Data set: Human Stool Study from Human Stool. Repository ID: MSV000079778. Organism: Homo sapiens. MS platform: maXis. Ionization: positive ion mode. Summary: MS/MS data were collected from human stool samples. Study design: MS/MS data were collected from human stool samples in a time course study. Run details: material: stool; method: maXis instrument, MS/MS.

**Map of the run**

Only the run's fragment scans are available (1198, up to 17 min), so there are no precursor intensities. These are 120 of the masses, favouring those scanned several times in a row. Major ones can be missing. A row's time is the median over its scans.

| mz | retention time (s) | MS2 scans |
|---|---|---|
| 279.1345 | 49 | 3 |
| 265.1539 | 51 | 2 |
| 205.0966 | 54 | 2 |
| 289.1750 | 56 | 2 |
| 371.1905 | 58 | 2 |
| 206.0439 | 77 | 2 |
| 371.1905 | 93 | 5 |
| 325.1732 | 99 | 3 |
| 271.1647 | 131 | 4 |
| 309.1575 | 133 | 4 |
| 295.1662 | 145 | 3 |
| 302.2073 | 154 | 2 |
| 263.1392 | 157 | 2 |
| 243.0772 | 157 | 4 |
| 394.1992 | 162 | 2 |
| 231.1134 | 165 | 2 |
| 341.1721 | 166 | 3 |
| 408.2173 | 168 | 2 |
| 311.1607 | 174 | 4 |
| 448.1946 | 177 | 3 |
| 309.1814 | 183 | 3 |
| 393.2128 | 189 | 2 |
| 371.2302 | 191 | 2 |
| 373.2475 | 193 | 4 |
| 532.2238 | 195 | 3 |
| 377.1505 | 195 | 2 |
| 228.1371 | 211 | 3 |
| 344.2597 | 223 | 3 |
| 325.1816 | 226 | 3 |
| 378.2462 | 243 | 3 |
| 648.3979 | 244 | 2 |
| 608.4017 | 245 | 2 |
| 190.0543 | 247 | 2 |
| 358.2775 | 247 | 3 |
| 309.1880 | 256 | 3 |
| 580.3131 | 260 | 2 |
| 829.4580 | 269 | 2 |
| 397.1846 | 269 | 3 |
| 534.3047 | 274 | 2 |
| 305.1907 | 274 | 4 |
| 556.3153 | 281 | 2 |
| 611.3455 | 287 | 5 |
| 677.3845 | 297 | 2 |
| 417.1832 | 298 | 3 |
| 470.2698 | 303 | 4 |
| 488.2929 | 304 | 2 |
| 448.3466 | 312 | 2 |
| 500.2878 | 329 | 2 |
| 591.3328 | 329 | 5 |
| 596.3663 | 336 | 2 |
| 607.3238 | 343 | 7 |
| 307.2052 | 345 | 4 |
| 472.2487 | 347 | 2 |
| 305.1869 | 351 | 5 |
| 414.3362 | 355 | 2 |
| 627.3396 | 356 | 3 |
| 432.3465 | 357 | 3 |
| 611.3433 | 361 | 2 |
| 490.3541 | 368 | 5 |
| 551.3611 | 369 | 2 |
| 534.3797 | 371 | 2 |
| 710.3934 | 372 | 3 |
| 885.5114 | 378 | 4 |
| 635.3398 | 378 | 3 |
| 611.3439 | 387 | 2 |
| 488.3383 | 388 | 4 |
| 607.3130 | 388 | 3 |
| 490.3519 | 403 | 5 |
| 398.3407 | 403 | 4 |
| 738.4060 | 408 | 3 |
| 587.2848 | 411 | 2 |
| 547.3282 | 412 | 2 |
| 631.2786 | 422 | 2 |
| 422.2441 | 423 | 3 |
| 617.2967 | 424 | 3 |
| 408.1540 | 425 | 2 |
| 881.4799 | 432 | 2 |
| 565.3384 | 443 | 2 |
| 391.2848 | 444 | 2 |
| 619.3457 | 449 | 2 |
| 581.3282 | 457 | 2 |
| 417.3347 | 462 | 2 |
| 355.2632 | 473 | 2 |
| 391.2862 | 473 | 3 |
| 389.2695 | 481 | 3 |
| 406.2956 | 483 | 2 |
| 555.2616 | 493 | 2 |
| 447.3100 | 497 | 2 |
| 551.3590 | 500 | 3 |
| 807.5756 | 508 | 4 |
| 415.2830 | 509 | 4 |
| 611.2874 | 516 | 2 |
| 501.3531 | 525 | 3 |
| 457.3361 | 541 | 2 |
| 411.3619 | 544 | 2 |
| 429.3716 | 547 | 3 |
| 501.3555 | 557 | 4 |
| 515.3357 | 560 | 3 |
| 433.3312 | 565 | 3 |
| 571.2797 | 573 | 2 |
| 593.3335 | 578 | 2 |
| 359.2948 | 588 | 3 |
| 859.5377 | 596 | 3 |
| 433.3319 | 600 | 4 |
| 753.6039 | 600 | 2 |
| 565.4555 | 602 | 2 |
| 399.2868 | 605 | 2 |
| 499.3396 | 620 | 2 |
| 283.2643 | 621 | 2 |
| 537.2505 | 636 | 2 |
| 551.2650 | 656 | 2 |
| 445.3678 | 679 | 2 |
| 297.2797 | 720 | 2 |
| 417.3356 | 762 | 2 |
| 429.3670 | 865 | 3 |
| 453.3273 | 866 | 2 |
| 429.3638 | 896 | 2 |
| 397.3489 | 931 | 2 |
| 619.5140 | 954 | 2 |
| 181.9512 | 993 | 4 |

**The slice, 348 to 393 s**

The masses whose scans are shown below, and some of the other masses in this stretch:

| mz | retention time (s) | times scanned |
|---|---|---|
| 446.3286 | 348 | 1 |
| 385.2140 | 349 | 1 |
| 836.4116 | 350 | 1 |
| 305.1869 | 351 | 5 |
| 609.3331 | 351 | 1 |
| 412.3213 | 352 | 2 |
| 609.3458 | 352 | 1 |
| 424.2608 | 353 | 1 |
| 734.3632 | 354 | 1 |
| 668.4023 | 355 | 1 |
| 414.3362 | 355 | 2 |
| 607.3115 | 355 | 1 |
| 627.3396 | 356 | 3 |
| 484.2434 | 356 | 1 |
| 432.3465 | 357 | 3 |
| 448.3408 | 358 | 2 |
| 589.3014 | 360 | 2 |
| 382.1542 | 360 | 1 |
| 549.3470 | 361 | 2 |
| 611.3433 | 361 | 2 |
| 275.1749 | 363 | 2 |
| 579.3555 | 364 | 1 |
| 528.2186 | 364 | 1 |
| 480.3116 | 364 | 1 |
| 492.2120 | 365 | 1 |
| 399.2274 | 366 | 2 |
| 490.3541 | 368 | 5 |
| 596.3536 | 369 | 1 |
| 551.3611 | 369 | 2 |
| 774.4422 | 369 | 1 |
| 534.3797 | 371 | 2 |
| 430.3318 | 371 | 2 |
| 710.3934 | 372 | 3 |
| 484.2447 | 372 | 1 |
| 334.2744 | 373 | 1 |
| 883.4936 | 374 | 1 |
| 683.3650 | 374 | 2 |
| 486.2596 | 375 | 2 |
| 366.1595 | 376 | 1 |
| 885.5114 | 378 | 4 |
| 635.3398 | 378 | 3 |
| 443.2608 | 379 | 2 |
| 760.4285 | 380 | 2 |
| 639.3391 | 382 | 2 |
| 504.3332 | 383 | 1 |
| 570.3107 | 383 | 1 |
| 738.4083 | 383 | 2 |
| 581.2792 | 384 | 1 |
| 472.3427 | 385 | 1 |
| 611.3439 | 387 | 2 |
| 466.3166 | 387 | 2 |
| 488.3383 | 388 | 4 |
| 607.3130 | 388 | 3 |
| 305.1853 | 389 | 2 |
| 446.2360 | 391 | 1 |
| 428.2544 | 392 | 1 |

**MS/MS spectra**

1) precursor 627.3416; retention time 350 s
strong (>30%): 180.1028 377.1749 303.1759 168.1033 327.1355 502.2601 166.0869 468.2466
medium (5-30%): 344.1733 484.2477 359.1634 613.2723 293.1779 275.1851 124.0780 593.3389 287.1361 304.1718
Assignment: Ion formula probably C33H47N4O8+. This spectrum alone may not be enough to confirm it.
Peak assignments:
  502.2601 C31H36NO5+
  484.2477 C31H34NO4+
  468.2466 C26H34N3O5+
  377.1749 C24H25O4+
  359.1634 C24H23O3+
  344.1733 C22H22N3O+
  303.1759 C22H23O+
  180.1028 C10H14NO2+
  166.0869 C9H12NO2+

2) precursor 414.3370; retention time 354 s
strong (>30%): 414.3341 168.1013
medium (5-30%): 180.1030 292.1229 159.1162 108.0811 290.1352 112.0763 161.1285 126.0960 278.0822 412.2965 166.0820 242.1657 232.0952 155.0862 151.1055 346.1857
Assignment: Ion formula probably C27H44NO2+.

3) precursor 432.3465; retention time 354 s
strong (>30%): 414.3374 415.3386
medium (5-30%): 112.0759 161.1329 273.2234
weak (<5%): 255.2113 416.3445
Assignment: [M+H]+ of C27H45NO3; a weak lead is CC1CNC2C(C)C3C(CC4C5CCC6CC(O)CCC6(C)C5CCC43C)OC2(O)C1 or something close to it. Likely class: Steroids and steroid derivatives.
Peak assignments:
  414.3374 C27H44NO2+ (H2O lost)
  255.2113 C19H27+
  161.1329 C12H17+
  112.0759 C6H10NO+
Possible structures for C27H45NO3 [M+H]+ (probability):
  CC1CNC2C(C)C3C(CC4C5CCC6CC(O)CCC6(C)C5CCC43C)OC2(O)C1 0.35
  CC1CNC2(CC1O)OC1CC3C4CCC5CC(O)CCC5(C)C4CCC3(C)C1C2C 0.06
  Peimine, CC1CCC2N(C1)CC1C3CC4C(CC(O)C5CC(O)CCC54C)C3CCC1C2(C)O 0.03
  not listed 0.56

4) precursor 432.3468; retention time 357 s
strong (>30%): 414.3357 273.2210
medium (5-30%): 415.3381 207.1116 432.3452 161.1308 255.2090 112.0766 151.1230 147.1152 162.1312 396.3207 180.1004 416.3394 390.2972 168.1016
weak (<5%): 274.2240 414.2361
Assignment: [M+H]+ of C27H45NO3; a weak lead is CC1CNC2C(C)C3C(CC4C5CCC6CC(O)CCC6(C)C5CCC43C)OC2(O)C1 or something close to it. Likely class: Steroids and steroid derivatives. A better scan would help confirm this.
Peak assignments:
  432.3452 precursor
  414.3357 C27H44NO2+ (H2O lost)
  390.2972 C24H40NO3+ (C3H6 lost)
  273.2210 C19H29O+
  255.2090 C19H27+
  180.1004 C10H14NO2+
  168.1016 C9H14NO2+
  112.0766 C6H10NO+
Possible structures for C27H45NO3 [M+H]+ (probability):
  CC1CNC2C(C)C3C(CC4C5CCC6CC(O)CCC6(C)C5CCC43C)OC2(O)C1 0.32
  CC1CNC2(CC1O)OC1CC3C4CCC5CC(O)CCC5(C)C4CCC3(C)C1C2C 0.05
  Peimine, CC1CCC2N(C1)CC1C3CC4C(CC(O)C5CC(O)CCC54C)C3CCC1C2(C)O 0.03
  not listed 0.60

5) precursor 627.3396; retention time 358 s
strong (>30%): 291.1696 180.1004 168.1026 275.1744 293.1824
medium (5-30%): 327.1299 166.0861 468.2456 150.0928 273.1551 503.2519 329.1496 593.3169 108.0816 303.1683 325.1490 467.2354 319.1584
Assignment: Ion formula probably C33H47N4O8+. This ion alone may not settle the call.
Peak assignments:
  329.1496 C18H21N2O4+
  327.1299 C13H19N4O6+
  325.1490 C14H21N4O5+
  319.1584 C12H23N4O6+
  303.1683 C17H23N2O3+
  293.1824 C11H25N4O5+
  291.1696 C16H23N2O3+
  275.1744 C16H23N2O2+
  273.1551 C11H21N4O4+
  168.1026 C9H14NO2+
  166.0861 C9H12NO2+
  108.0816 C7H10N+

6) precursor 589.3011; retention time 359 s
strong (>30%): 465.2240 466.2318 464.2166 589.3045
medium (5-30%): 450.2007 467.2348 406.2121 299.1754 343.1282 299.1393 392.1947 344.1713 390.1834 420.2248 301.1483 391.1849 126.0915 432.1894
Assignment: Likely formula C33H40N4O6 ([M+H]+, ion C33H41N4O6+). Likely class: Tetrapyrroles and derivatives.
Peak assignments:
  589.3045 precursor
  466.2318 C26H32N3O5+
  465.2240 C28H33O6+
  464.2166 C26H30N3O5+
  450.2007 C25H28N3O5+
  432.1894 C25H26N3O4+
  406.2121 C24H28N3O3+
  392.1947 C23H26N3O3+
  391.1849 C20H27N2O6+
  390.1834 C23H24N3O3+
  343.1282 C18H19N2O5+
  301.1483 C12H21N4O5+
  299.1754 C18H23N2O2+
  299.1393 C17H19N2O3+
  126.0915 C7H12NO+
Possible structures for C33H40N4O6 [M+H]+ (probability):
  CCC1=C(C)C(=CC2=NC(=Cc3[nH]c(CC4NC(=O)C(C)=C4CC)c(C)c3CCC(=O)O)C(CCC(=O)O)=C2C)NC1=O (in silico) 0.14
  not listed 0.86

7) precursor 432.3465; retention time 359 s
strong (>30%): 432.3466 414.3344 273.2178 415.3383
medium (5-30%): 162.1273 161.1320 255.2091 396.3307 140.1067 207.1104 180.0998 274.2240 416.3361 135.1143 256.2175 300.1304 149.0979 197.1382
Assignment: Composition C27H46NO3+; not identified further.
Peak assignments:
  432.3466 precursor
  414.3344 C27H44NO2+ (H2O lost)
  256.2175 C19H28+•
  255.2091 C19H27+
  162.1273 C11H16N+
  161.1320 C12H17+
  140.1067 C8H14NO+

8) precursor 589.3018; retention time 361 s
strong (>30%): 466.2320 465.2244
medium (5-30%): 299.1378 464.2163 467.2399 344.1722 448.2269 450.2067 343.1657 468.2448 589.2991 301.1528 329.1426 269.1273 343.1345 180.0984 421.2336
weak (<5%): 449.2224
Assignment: Likely formula C33H40N4O6 ([M+H]+, ion C33H41N4O6+).
Peak assignments:
  589.2991 precursor
  466.2320 C26H32N3O5+
  465.2244 C28H33O6+
  464.2163 C26H30N3O5+
  450.2067 C30H28NO3+
  449.2224 C30H29N2O2+
  448.2269 C31H30NO2+
  344.1722 C19H24N2O4+•
  343.1657 C19H23N2O4+
  343.1345 C23H19O3+
  329.1426 C13H21N4O6+
  301.1528 C17H21N2O3+
  299.1378 C17H19N2O3+
  269.1273 C16H17N2O2+
  180.0984 C5H14N3O4+
Possible structures for C33H40N4O6 [M+H]+ (probability):
  CC=C1C(=CC2=NC(=Cc3[nH]c(CC4NC(=O)C(CC)=C4C)c(C)c3CCC(=O)O)C(CCC(=O)O)=C2C)NC(=O)C1C (in silico) 0.12
  not listed 0.88

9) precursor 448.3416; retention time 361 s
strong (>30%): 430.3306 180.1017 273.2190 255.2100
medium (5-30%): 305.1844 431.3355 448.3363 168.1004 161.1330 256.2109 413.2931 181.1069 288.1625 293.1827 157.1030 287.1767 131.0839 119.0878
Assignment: Composition C27H46NO4+; not identified further. Likely class: Steroids and steroid derivatives.
Peak assignments:
  448.3363 precursor
  430.3306 C27H44NO3+ (H2O lost)
  273.2190 C19H29O+
  255.2100 C19H27+
  180.1017 C10H14NO2+
  168.1004 C9H14NO2+
  161.1330 C12H17+

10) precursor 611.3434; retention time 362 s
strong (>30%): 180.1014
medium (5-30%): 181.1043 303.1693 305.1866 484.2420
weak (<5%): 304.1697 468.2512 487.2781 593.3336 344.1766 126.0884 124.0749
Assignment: Likely formula C33H46N4O7 ([M+H]+, ion C33H47N4O7+). Likely class: Tetrapyrroles and derivatives.
Peak assignments:
  487.2781 C27H39N2O6+
  484.2420 C26H34N3O6+
  305.1866 C17H25N2O3+
  303.1693 C17H23N2O3+
  180.1014 C10H14NO2+

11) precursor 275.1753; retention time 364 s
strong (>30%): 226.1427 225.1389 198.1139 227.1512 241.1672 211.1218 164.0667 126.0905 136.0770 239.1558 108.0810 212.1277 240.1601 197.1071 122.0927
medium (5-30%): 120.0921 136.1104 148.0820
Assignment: Probably not a sample metabolite as such: calcium adduct ion, CaC13H28N2Na+.

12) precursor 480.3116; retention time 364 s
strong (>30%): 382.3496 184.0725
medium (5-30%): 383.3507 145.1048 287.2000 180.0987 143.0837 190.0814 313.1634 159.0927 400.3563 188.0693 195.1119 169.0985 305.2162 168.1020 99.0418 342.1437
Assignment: Losses from the precursor: SO3 to 400.3563. No confident formula. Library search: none.

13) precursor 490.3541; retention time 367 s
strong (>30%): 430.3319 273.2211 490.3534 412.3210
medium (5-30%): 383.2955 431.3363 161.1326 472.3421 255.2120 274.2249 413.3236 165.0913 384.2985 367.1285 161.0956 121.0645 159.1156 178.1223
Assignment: Likely formula C29H47NO5 ([M+H]+, ion C29H48NO5+). Likely class: Steroids and steroid derivatives.
Peak assignments:
  490.3534 precursor
  472.3421 C29H46NO4+ (H2O lost)
  430.3319 C27H44NO3+ (C2H4O2 lost)
  412.3210 C27H42NO2+ (C2H6O3 lost)
  383.2955 C26H39O2+
  273.2211 C19H29O+
  255.2120 C19H27+
  178.1223 C11H16NO+
  165.0913 C10H13O2+
  161.1326 C12H17+
  161.0956 C11H13O+
  159.1156 C12H15+
  121.0645 C8H9O+
Possible structures for C29H47NO5 [M+H]+ (probability):
  CC(=O)OC1CC(CO)CNC12OC1CC3C4CCC5CC(O)CCC5(C)C4CCC3(C)C1C2C (in silico) 0.15
  CC(=O)OC1CCC2(C)C(CCC3C2CCC2(C)C3CC3OC4(NCC(CO)CC4O)C(C)C32)C1 (in silico) 0.03
  not listed 0.82

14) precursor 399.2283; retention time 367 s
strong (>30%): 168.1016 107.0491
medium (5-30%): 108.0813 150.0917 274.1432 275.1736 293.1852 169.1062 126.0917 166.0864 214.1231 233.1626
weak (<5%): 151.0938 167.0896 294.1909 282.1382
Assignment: Likely formula C23H30N2O4 ([M+H]+, ion C23H31N2O4+).
Peak assignments:
  293.1852 C16H25N2O3+
  275.1736 C16H23N2O2+
  274.1432 C16H20NO3+
  214.1231 C14H16NO+
  168.1016 C9H14NO2+
  166.0864 C9H12NO2+
  150.0917 C9H12NO+
  126.0917 C7H12NO+
  108.0813 C7H10N+
  107.0491 C7H7O+

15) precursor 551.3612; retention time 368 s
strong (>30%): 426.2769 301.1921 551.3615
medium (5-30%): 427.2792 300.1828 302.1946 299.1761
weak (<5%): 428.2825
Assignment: Ion formula probably C32H47N4O4+.
Peak assignments:
  551.3615 precursor
  301.1921 C18H25N2O2+
  300.1828 C18H24N2O2+•
  299.1761 C18H23N2O2+

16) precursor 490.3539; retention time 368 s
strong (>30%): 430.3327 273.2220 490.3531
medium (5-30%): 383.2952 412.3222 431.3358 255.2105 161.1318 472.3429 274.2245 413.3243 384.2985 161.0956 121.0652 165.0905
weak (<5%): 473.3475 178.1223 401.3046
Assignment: Composition C29H48NO5+; not identified further. Likely class: Steroids and steroid derivatives.
Peak assignments:
  490.3531 precursor
  472.3429 C29H46NO4+ (H2O lost)
  430.3327 C27H44NO3+ (C2H4O2 lost)
  412.3222 C27H42NO2+ (C2H6O3 lost)
  401.3046 C26H41O3+ (C3H7NO2 lost)
  383.2952 C26H39O2+
  273.2220 C19H29O+
  255.2105 C19H27+
  178.1223 C11H16NO+
  165.0905 C10H13O2+
  161.1318 C12H17+
  161.0956 C11H13O+
  121.0652 C8H9O+

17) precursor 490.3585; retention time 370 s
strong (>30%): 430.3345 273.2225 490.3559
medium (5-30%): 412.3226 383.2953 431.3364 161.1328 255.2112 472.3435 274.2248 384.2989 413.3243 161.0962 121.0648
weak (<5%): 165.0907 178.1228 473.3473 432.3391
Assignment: Losses from the precursor: C2H4O2 to 430.3345. Low-mass fragments fit 161.1328 C12H17+. No confident formula. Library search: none.

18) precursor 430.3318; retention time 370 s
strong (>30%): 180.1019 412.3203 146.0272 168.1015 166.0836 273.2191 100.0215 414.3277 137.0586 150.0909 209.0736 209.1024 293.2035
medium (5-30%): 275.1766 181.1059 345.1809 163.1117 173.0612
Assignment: Ion formula probably C27H44NO3+. Some main peaks are unassigned, so the spectrum may be mixed.

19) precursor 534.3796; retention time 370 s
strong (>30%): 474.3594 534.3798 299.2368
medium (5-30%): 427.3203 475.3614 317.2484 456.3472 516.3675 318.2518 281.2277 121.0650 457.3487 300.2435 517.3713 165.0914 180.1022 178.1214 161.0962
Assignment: Ion formula probably C31H52NO6+.
Peak assignments:
  534.3798 precursor
  516.3675 C31H50NO5+ (H2O lost)
  474.3594 C29H48NO4+ (C2H4O2 lost)
  456.3472 C29H46NO3+ (C2H6O3 lost)
  427.3203 C28H43O3+
  317.2484 C21H33O2+
  299.2368 C21H31O+
  281.2277 C21H29+
  180.1022 C10H14NO2+
  178.1214 C11H16NO+
  165.0914 C10H13O2+
  161.0962 C11H13O+
  121.0650 C8H9O+

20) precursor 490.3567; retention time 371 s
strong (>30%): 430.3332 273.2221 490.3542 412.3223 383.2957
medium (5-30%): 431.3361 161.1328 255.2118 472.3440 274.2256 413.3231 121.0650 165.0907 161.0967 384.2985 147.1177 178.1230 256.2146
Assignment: Ion formula probably C29H48NO5+. This spectrum alone may not be enough to confirm it.
Peak assignments:
  490.3542 precursor
  472.3440 C29H46NO4+ (H2O lost)
  430.3332 C27H44NO3+ (C2H4O2 lost)
  412.3223 C27H42NO2+ (C2H6O3 lost)
  383.2957 C26H39O2+
  273.2221 C19H29O+
  255.2118 C19H27+
  178.1230 C11H16NO+
  165.0907 C10H13O2+
  161.1328 C12H17+
  161.0967 C11H13O+
  147.1177 C11H15+
  121.0650 C8H9O+

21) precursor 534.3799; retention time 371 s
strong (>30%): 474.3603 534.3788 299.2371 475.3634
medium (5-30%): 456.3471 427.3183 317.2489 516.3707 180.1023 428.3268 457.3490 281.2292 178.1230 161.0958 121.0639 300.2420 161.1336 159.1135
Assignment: Likely formula C31H51NO6 ([M+H]+, ion C31H52NO6+).
Peak assignments:
  534.3788 precursor
  516.3707 C31H50NO5+ (H2O lost)
  474.3603 C29H48NO4+ (C2H4O2 lost)
  456.3471 C29H46NO3+ (C2H6O3 lost)
  428.3268 C28H44O3+•
  427.3183 C28H43O3+
  317.2489 C21H33O2+
  299.2371 C21H31O+
  180.1023 C10H14NO2+
  178.1230 C11H16NO+
  161.0958 C11H13O+
  121.0639 C8H9O+

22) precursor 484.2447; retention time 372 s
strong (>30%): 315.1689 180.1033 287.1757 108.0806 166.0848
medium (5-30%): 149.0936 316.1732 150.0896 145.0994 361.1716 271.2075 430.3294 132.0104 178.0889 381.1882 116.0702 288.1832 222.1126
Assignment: Ion formula probably C26H34N3O6+.
Peak assignments:
  381.1882 C18H27N3O6+•
  315.1689 C18H23N2O3+
  288.1832 C17H24N2O2+•
  287.1757 C17H23N2O2+
  222.1126 C12H16NO3+
  166.0848 C9H12NO2+
  149.0936 C8H11N3+•
  116.0702 C5H10NO2+
  108.0806 C7H10N+

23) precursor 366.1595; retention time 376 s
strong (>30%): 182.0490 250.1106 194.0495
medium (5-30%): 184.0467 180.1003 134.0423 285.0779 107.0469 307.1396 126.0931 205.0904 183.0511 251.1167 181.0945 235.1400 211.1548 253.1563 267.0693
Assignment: Ion formula probably C16H24N5O3S+.
Peak assignments:
  285.0779 C14H13N4OS+
  267.0693 C14H11N4S+
  250.1106 C11H16N5S+
  211.1548 C10H19N4O+
  205.0904 C9H17O3S+
  194.0495 C7H8N5S+
  184.0467 C5H6N5O3+
  182.0490 C6H8N5S+
Possible structures for C16H23N5O3S [M+H]+ (probability):
  CSc1nc(NCC=C(C)C)c2ncn(C3OC(CO)CC3O)c2n1 (in silico) 0.11
  CSc1nc(NCC=C(C)C)c2ncn(C3OC(C)C(O)C3O)c2n1 (in silico) 0.04
  not listed 0.85

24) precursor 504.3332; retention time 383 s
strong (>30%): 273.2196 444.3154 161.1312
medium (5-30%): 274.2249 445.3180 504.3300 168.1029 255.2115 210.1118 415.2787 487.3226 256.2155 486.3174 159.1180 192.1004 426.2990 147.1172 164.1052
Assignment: Likely formula C29H45NO6 ([M+H]+, ion C29H46NO6+).
Peak assignments:
  504.3300 precursor
  486.3174 C29H44NO5+ (H2O lost)
  426.2990 C27H40NO3+ (C2H6O3 lost)
  273.2196 C19H29O+
  255.2115 C19H27+
  210.1118 C11H16NO3+
  192.1004 C11H14NO2+
  168.1029 C9H14NO2+
  161.1312 C12H17+
  147.1172 C11H15+
Possible structures for C29H45NO6 [M+H]+ (probability):
  CC(=O)OC1CC(C(=O)O)CNC12OC1CC3C4CCC5CC(O)CCC5(C)C4CCC3(C)C1C2C (in silico) 0.11
  not listed 0.89

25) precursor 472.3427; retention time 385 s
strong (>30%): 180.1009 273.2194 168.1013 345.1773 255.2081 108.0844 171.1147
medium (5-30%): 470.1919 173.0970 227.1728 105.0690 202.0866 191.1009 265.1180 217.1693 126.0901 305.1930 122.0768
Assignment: Ion formula probably C29H46NO4+. Some main peaks are unassigned, so the spectrum may be mixed.

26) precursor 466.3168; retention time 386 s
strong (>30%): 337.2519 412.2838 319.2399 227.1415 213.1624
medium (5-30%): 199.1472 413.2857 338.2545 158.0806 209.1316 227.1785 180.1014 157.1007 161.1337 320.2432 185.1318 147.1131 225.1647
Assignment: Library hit: glycocholic acid; C26H43NO6; [M+H]+; C1(C(C)CCC(=O)NCC(=O)O)CCC2C3C(O)CC4CC(O)CCC4(C)C3CC(O)C12C.
Peak assignments:
  412.2838 C26H38NO3+ (3 H2O lost)
  337.2519 C24H33O+
  319.2399 C24H31+
  227.1785 C17H23+
  227.1415 C16H19O+
  225.1647 C17H21+
  213.1624 C16H21+
  209.1316 C16H17+
  199.1472 C15H19+
  185.1318 C14H17+
  158.0806 C7H12NO3+ (piece *C(C)CCC(=O)NCC(=O)O)
  157.1007 C12H13+

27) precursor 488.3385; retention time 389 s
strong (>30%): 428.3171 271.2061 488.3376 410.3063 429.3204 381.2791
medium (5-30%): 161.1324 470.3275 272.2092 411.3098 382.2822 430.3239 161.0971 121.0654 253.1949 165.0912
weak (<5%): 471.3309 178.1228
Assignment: Likely formula C29H45NO5 ([M+H]+, ion C29H46NO5+). Likely class: Steroids and steroid derivatives.
Peak assignments:
  488.3376 precursor
  470.3275 C29H44NO4+ (H2O lost)
  428.3171 C27H42NO3+ (C2H4O2 lost)
  410.3063 C27H40NO2+ (C2H6O3 lost)
  381.2791 C26H37O2+
  271.2061 C19H27O+
  253.1949 C19H25+
  178.1228 C11H16NO+
  165.0912 C10H13O2+
  161.1324 C12H17+
  161.0971 C11H13O+
  121.0654 C8H9O+

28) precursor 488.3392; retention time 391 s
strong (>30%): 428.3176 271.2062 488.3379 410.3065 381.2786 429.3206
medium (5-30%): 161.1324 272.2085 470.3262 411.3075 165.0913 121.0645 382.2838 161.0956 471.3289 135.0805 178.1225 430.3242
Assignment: Likely formula C29H45NO5 ([M+H]+, ion C29H46NO5+). Likely class: Steroids and steroid derivatives.
Peak assignments:
  488.3379 precursor
  470.3262 C29H44NO4+ (H2O lost)
  428.3176 C27H42NO3+ (C2H4O2 lost)
  410.3065 C27H40NO2+ (C2H6O3 lost)
  381.2786 C26H37O2+
  271.2062 C19H27O+
  178.1225 C11H16NO+
  165.0913 C10H13O2+
  161.1324 C12H17+
  161.0956 C11H13O+
  135.0805 C9H11O+
  121.0645 C8H9O+

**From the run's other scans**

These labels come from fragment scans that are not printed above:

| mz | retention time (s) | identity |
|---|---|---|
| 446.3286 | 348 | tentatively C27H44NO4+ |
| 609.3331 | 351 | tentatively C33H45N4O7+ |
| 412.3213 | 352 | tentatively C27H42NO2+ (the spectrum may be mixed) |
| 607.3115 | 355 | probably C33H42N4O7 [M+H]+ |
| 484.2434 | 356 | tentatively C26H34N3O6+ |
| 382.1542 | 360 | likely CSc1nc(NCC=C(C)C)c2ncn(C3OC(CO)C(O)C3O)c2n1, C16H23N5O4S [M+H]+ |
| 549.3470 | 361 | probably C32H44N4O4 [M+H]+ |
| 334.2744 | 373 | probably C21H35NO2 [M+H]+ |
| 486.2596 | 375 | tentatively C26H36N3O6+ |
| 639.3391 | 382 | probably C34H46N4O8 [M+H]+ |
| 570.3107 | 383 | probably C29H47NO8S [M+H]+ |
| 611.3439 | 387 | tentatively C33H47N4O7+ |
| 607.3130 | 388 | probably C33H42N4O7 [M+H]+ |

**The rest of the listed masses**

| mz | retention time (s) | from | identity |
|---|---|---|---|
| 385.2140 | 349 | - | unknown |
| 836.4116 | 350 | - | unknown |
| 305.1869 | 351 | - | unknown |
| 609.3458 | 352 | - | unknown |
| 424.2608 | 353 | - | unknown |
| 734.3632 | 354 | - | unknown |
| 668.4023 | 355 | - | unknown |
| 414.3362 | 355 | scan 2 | tentatively C27H44NO2+ |
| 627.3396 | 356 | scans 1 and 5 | tentatively C33H47N4O8+ |
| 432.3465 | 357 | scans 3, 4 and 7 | tentatively CC1CNC2C(C)C3C(CC4C5CCC6CC(O)CCC6(C)C5CCC43C)OC2(O)C1 or an isomer, C27H45NO3 [M+H]+ |
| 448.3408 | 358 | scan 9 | C27H46NO4+ |
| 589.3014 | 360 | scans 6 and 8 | probably C33H40N4O6 [M+H]+ |
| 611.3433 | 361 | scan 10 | probably C33H46N4O7 [M+H]+ |
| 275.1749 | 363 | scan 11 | probably a calcium adduct ion |
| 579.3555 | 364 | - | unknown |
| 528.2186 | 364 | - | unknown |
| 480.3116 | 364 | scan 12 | unknown |
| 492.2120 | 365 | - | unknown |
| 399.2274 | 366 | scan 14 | probably C23H30N2O4 [M+H]+ |
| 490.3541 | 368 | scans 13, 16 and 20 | probably C29H47NO5 [M+H]+ |
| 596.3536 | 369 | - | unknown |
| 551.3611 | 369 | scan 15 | tentatively C32H47N4O4+ |
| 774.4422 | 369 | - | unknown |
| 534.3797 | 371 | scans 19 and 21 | probably C31H51NO6 [M+H]+ |
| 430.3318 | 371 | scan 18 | tentatively C27H44NO3+ (the spectrum may be mixed) |
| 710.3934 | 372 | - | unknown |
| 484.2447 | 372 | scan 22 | tentatively C26H34N3O6+ |
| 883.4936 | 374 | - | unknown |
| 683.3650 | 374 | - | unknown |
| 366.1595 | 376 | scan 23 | tentatively C16H24N5O3S+ |
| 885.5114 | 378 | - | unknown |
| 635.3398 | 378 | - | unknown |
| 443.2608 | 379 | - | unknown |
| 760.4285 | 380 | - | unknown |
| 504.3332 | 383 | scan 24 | probably C29H45NO6 [M+H]+ |
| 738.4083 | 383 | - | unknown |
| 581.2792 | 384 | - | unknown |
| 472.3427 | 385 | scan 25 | tentatively C29H46NO4+ (the spectrum may be mixed) |
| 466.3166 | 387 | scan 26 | putatively glycocholic acid, C26H43NO6 [M+H]+ |
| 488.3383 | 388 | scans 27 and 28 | probably C29H45NO5 [M+H]+ |
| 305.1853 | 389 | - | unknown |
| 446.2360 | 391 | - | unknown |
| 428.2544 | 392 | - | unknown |